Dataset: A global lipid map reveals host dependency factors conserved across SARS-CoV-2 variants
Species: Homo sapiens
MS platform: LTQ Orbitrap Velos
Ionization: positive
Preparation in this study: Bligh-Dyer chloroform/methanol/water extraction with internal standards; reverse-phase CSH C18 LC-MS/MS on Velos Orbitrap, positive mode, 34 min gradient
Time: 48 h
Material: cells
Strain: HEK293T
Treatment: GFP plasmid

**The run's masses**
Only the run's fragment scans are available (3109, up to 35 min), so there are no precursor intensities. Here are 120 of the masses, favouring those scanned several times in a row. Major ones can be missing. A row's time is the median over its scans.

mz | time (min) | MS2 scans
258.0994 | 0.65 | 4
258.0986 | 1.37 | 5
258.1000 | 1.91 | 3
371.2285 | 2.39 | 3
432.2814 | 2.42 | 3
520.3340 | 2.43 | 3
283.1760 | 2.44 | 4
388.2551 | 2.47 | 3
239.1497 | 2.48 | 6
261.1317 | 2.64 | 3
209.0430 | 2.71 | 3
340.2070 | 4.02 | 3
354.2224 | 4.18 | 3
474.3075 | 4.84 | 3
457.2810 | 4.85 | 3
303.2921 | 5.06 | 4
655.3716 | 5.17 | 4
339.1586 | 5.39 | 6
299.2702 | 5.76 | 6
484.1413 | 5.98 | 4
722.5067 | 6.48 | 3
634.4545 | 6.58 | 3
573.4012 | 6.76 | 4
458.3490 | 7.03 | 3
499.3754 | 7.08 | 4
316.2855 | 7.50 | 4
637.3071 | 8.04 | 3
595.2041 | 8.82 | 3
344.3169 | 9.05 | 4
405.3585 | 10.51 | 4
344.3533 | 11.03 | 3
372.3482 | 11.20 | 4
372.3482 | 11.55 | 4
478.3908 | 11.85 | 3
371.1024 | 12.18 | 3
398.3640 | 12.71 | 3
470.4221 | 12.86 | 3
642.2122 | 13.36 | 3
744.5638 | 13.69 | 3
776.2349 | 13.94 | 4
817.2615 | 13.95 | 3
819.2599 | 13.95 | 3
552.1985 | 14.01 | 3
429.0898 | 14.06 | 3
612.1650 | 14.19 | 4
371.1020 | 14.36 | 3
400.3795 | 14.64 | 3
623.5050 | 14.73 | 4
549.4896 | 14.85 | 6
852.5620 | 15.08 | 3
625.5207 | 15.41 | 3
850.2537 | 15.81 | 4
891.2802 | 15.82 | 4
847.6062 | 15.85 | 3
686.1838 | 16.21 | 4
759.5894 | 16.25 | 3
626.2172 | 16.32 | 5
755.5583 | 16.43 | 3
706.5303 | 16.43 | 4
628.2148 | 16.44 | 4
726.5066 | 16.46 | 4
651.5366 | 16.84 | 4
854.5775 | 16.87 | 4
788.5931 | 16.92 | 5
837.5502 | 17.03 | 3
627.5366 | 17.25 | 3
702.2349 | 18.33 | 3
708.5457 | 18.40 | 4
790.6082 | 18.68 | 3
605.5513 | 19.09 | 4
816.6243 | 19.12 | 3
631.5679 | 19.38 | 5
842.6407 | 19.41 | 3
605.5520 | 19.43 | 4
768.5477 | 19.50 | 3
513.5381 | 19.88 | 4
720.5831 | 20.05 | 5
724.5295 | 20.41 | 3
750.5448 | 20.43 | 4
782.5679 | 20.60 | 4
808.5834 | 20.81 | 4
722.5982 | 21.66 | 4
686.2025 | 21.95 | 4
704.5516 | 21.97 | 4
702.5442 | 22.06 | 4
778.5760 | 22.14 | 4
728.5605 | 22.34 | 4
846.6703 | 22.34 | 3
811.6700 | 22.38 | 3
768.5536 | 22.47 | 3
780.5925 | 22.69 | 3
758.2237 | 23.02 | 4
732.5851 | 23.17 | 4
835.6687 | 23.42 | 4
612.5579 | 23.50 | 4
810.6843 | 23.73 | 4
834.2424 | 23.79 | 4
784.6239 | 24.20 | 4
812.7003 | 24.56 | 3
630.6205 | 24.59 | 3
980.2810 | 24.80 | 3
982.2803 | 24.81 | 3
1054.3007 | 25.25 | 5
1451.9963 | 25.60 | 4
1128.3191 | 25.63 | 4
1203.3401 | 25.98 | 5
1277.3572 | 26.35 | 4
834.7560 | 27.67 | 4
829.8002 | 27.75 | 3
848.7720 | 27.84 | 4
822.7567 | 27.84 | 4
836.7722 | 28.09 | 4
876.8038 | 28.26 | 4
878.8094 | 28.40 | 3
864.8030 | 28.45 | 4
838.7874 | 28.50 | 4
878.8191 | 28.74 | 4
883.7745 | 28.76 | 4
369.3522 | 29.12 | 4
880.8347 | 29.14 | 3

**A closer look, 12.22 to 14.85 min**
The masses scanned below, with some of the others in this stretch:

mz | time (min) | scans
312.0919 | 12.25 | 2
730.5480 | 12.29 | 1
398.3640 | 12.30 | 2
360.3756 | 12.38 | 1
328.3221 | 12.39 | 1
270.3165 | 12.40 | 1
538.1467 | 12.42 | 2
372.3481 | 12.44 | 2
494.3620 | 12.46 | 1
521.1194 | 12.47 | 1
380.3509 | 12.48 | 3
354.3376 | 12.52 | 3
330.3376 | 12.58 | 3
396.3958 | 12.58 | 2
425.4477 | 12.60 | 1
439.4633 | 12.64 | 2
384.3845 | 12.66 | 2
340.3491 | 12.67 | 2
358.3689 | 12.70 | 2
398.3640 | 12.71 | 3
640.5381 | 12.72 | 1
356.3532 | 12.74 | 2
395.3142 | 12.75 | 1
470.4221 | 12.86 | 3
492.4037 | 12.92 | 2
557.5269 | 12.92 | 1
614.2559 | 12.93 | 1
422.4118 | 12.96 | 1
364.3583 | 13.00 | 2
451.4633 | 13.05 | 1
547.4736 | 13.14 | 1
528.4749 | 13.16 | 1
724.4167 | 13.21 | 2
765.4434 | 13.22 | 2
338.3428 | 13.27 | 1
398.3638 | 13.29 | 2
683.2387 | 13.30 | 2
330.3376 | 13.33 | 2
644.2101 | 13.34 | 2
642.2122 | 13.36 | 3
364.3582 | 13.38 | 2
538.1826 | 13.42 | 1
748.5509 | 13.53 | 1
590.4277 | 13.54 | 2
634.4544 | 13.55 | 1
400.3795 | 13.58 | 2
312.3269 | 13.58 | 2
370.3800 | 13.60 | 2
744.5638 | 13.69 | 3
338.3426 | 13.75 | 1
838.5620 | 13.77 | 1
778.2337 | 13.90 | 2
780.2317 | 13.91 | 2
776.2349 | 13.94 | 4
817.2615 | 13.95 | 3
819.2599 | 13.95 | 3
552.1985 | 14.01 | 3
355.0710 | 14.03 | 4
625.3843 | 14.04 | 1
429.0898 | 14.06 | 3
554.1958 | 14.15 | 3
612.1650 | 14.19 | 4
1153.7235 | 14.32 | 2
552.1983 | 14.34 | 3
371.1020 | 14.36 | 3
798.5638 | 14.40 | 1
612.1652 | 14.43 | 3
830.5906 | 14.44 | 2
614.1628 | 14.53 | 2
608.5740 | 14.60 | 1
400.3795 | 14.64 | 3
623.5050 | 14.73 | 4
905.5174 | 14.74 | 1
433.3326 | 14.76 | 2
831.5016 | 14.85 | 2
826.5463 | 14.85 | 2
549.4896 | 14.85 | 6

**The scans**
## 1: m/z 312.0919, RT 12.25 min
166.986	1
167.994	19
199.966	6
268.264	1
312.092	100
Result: Likely formula C15H21NS3 ([M+H]+, ion C15H22NS3+). Class: Benzothiazoles.
Peak formulas, by exact mass: 167.994: C7H6NS2+ loss of C8H16S; 199.966: C7H6NS3+ loss of C8H16; 312.092: precursor
Structure candidates for C15H21NS3 [M+H]+, most likely first: 49% 2-(octyldisulfanyl)-1,3-benzothiazole, CCCCCCCCSSc1nc2ccccc2s1; 3% 2-(2-ethylhexyldisulfanyl)-1,3-benzothiazole, CCCCC(CC)CSSc1nc2ccccc2s1; 48% none of these

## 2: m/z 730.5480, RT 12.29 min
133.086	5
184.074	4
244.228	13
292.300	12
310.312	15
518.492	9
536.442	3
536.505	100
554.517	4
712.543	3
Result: Likely formula C40H75NO10 ([M+H]+, ion C40H76NO10+). Class: Sphingolipids.
Peak formulas, by exact mass: 244.228: C14H30NO2+; 292.300: C20H38N+; 310.312: C20H40NO+; 536.505: C34H66NO3+ loss of C6H10O7
Structure candidates for C40H75NO10 [M+H]+, most likely first: 45% CCCCCCC=CCCCCCCCCCC(O)C(COC1OC(C(=O)O)C(O)C(O)C1O)NC(=O)C(O)CCCCCCCCCCCC; 55% none of these

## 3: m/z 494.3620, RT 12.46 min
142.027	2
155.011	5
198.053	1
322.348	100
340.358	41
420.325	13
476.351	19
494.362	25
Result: [M+H]+ of LPE O-20:1, C25H52NO6P.
Peak formulas, by exact mass: 155.011: C3H8O5P+; 322.348: C22H44N+ loss of C3H9O6P; 340.358: C22H46NO+ loss of C3H7O5P; 420.325: C22H47NO4P+ loss of C3H6O2; 476.351: C25H51NO5P+ loss of H2O; 494.362: precursor

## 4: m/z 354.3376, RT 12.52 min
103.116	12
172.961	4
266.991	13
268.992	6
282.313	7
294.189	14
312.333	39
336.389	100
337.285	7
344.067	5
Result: Ion formula probably C22H44NO2+. Much of the strong signal is not assigned to this ion.

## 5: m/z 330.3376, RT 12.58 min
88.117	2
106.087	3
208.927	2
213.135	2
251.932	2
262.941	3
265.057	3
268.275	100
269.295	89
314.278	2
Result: Ion formula probably C20H44NO2+. A better scan would help confirm this.

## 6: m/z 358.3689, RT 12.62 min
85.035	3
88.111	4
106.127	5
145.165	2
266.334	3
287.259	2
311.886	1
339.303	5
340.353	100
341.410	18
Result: Ion formula probably C22H48NO2+.

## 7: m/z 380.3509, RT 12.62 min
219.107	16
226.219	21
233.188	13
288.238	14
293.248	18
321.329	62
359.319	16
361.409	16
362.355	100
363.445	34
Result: Ion formula probably C22H47NNaO2+. This ion alone may not settle the call. Much of the strong signal is not assigned to this ion.

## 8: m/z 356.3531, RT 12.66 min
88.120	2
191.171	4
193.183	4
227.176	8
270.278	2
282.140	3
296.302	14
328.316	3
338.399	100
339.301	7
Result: The ion is C22H46NO2+. Much of the strong signal is not assigned to this ion.

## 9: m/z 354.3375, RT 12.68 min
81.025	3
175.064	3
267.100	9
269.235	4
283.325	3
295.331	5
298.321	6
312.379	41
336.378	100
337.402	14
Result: Ion formula probably C22H44NO2+. Much of the strong signal is not assigned to this ion.

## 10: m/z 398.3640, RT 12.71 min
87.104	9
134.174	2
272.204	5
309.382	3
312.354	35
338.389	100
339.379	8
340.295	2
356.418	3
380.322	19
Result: The ion is C24H48NO3+. A better scan would help confirm this. Much of the strong signal is not assigned to this ion.

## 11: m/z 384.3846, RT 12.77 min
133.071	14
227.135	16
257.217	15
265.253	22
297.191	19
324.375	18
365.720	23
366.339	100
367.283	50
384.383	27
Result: Ion formula probably C24H50NO2+. Much of the strong signal is not assigned to this ion.

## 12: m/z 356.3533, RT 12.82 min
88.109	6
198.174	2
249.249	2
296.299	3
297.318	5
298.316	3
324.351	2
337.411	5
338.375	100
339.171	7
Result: The ion is C22H46NO2+. A better scan would help confirm this. Much of the strong signal is not assigned to this ion.

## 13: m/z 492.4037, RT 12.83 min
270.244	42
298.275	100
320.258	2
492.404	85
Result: Ion formula probably C28H55NNaO4+. This ion alone may not settle the call.
Peak formulas, by exact mass: 270.244: C16H32NO2+; 298.275: C18H36NO2+ loss of C10H19NaO2; 492.404: precursor

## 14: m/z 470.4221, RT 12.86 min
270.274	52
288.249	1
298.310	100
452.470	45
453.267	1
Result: Ion formula probably C28H56NO4+.

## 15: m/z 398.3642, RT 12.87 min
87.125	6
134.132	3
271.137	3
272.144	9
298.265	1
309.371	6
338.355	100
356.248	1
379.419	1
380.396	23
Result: The ion is C24H48NO3+. A better scan would help confirm this.

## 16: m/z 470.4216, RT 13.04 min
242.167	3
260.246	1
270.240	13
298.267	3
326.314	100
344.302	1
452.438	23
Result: Ion formula probably C28H56NO4+. Much of the strong signal is not assigned to this ion.

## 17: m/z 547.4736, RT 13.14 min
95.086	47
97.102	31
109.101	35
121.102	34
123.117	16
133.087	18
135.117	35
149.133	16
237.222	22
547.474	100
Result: Ion formula probably C35H63O4+.
Peak formulas, by exact mass: 95.086: C7H11+; 97.102: C7H13+; 109.101: C8H13+; 121.102: C9H13+; 123.117: C9H15+; 135.117: C10H15+; 149.133: C11H17+; 237.222: C16H29O+; 547.474: precursor

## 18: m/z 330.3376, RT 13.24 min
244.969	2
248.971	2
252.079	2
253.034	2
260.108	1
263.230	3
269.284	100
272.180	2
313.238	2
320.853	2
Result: The ion is C20H44NO2+.
Peak formulas, by exact mass: 269.284: C18H37O+ loss of C2H7NO

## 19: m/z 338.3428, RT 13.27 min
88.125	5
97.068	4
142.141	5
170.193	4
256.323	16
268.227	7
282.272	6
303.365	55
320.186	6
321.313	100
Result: The ion is C22H44NO+. A better scan would help confirm this.

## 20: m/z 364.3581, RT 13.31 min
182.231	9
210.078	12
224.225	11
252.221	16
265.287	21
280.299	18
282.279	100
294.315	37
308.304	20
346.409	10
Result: Likely formula C24H45NO ([M+H]+, ion C24H46NO+).

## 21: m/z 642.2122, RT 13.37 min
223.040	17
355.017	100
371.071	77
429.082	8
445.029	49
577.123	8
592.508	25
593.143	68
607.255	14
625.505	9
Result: Likely siloxane background ion. A better scan would help confirm this.

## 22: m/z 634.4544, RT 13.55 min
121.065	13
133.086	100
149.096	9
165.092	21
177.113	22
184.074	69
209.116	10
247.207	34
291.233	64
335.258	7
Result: Low-mass fragments fit 165.092 C10H13O2+, 149.096 C10H13O+, 133.086 C6H13O3+, 121.065 C8H9O+. Formula: undetermined. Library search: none.

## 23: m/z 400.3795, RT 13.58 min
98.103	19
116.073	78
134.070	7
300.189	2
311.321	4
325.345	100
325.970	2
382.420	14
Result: The ion is C24H50NO3+. Much of the strong signal is not assigned to this ion.

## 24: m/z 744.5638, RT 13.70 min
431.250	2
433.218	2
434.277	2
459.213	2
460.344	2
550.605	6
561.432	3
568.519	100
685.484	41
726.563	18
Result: Ion formula probably C41H78NO10+. A better scan would help confirm this.

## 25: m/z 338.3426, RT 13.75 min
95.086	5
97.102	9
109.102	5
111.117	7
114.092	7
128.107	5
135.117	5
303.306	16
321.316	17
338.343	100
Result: C22H43NO, seen as [M+H]+: FA 22:1 amide. Double-bond position and branching are not determined. Compound class: fatty acid amide.
Peak formulas, by exact mass: 95.086: C7H11+; 97.102: C7H13+; 109.102: C8H13+; 111.117: C8H15+; 114.092: C6H12NO+; 128.107: C7H14NO+; 135.117: C10H15+; 303.306: C22H39+ loss of H2O + NH3; 321.316: C22H41O+ loss of NH3; 338.343: precursor

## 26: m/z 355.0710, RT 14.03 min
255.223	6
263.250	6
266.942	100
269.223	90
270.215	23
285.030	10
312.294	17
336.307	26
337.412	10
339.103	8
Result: Likely siloxane background ion. A better scan would help confirm this.

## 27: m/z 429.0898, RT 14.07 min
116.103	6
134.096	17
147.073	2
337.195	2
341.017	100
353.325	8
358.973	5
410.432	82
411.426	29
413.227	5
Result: Likely siloxane background ion. A better scan would help confirm this.

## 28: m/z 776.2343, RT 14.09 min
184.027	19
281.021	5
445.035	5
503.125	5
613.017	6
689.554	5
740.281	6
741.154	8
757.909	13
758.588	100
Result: Likely siloxane background ion. A better scan would help confirm this.

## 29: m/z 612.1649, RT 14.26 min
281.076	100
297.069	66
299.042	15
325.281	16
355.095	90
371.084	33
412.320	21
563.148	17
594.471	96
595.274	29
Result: Likely siloxane background ion. A better scan would help confirm this.

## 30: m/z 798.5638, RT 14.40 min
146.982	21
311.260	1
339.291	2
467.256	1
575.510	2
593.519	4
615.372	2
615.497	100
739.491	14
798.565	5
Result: Likely formula C42H82NO9P ([M+Na]+, ion C42H82NNaO9P+).
Peak formulas, by exact mass: 146.982: C2H5NaO4P+; 615.497: C37H68NaO5+ loss of C5H14NO4P; 739.491: C39H73NaO9P+ loss of C3H9N; 798.565: precursor

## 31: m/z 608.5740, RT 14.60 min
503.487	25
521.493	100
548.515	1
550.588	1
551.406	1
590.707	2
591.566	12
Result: Ranked ion formulas (unconfirmed): C37H74N3O3+ 0.19. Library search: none.

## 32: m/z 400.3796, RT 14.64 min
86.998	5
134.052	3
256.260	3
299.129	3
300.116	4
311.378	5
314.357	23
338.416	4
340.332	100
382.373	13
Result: Ion formula probably C24H50NO3+.

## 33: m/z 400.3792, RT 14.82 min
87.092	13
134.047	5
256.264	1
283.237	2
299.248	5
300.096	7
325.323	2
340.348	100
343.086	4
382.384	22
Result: The ion is C24H50NO3+. Much of the strong signal is not assigned to this ion.

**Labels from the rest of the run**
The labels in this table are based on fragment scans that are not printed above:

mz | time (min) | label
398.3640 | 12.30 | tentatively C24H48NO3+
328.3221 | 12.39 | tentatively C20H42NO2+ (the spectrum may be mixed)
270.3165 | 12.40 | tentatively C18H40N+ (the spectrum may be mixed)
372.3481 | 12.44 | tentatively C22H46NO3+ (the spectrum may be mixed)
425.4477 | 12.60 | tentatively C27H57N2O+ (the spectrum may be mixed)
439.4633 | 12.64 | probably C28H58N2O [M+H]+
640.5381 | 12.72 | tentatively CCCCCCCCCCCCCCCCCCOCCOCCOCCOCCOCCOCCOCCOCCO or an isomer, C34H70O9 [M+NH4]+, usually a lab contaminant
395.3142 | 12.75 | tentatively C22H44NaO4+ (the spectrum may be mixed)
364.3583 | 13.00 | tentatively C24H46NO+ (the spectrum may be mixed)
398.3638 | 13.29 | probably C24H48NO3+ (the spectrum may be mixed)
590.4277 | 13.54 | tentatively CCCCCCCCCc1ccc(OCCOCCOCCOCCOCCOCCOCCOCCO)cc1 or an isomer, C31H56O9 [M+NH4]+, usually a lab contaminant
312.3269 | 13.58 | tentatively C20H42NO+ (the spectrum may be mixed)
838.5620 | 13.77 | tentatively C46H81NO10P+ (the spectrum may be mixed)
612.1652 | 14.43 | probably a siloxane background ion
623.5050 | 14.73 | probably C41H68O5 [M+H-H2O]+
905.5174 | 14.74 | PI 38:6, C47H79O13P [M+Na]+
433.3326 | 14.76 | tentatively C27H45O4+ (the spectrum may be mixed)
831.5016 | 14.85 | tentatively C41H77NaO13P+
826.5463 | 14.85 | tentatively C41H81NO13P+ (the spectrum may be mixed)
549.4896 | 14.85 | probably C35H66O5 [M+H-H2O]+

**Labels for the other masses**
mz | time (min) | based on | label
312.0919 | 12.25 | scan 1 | probably C15H21NS3 [M+H]+
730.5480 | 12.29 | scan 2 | probably C40H75NO10 [M+H]+
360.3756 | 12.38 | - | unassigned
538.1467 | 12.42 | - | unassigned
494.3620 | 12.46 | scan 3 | LPE O-20:1, C25H52NO6P [M+H]+
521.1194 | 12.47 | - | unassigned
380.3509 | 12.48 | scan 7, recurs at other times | tentatively C22H47NNaO2+ (the spectrum may be mixed) (perhaps background, or a peak's tail)
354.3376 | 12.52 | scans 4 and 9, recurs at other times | tentatively C22H44NO2+ (the spectrum may be mixed) (perhaps background, or a peak's tail)
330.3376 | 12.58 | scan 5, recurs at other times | tentatively C20H44NO2+ (perhaps background, or a peak's tail)
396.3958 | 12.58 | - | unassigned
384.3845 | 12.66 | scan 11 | tentatively C24H50NO2+ (the spectrum may be mixed)
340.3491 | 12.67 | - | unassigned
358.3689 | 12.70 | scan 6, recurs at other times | tentatively C22H48NO2+ (perhaps background, or a peak's tail)
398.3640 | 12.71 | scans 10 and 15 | probably C24H48NO3+ (the spectrum may be mixed)
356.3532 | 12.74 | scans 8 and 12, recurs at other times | probably C22H46NO2+ (the spectrum may be mixed) (perhaps background, or a peak's tail)
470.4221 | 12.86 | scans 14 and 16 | tentatively C28H56NO4+
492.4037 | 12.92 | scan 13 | tentatively C28H55NNaO4+
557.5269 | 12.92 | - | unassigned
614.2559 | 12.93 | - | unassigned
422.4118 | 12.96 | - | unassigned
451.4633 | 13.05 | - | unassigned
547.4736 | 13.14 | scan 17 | tentatively C35H63O4+
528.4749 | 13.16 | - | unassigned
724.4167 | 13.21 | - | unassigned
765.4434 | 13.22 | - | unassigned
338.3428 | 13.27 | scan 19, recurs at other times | probably C22H44NO+ (perhaps background, or a peak's tail)
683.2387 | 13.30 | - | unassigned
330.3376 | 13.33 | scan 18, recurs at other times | C20H44NO2+ (perhaps background, or a peak's tail)
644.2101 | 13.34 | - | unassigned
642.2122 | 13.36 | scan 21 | probably a siloxane background ion
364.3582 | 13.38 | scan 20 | probably C24H45NO [M+H]+
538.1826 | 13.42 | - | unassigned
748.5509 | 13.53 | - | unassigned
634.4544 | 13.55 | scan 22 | unassigned
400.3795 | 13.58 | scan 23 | probably C24H50NO3+ (the spectrum may be mixed)
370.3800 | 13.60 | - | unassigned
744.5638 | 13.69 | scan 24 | tentatively C41H78NO10+
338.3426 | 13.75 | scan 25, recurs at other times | putatively FA 22:1 amide, C22H43NO [M+H]+, usually a lab contaminant (perhaps background, or a peak's tail)
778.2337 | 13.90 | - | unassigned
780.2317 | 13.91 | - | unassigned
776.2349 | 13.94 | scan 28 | probably a siloxane background ion
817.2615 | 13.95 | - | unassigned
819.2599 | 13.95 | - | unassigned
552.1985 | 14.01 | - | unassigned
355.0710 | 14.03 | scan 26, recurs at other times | probably a siloxane background ion (perhaps background, or a peak's tail)
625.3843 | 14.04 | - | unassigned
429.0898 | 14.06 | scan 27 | probably a siloxane background ion
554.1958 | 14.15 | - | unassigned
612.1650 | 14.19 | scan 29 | probably a siloxane background ion
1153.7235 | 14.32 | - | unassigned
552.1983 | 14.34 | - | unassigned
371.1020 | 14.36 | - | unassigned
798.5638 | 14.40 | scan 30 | probably C42H82NO9P [M+Na]+
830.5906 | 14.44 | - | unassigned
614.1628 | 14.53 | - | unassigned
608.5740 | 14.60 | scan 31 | unassigned
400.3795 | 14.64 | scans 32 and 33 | tentatively C24H50NO3+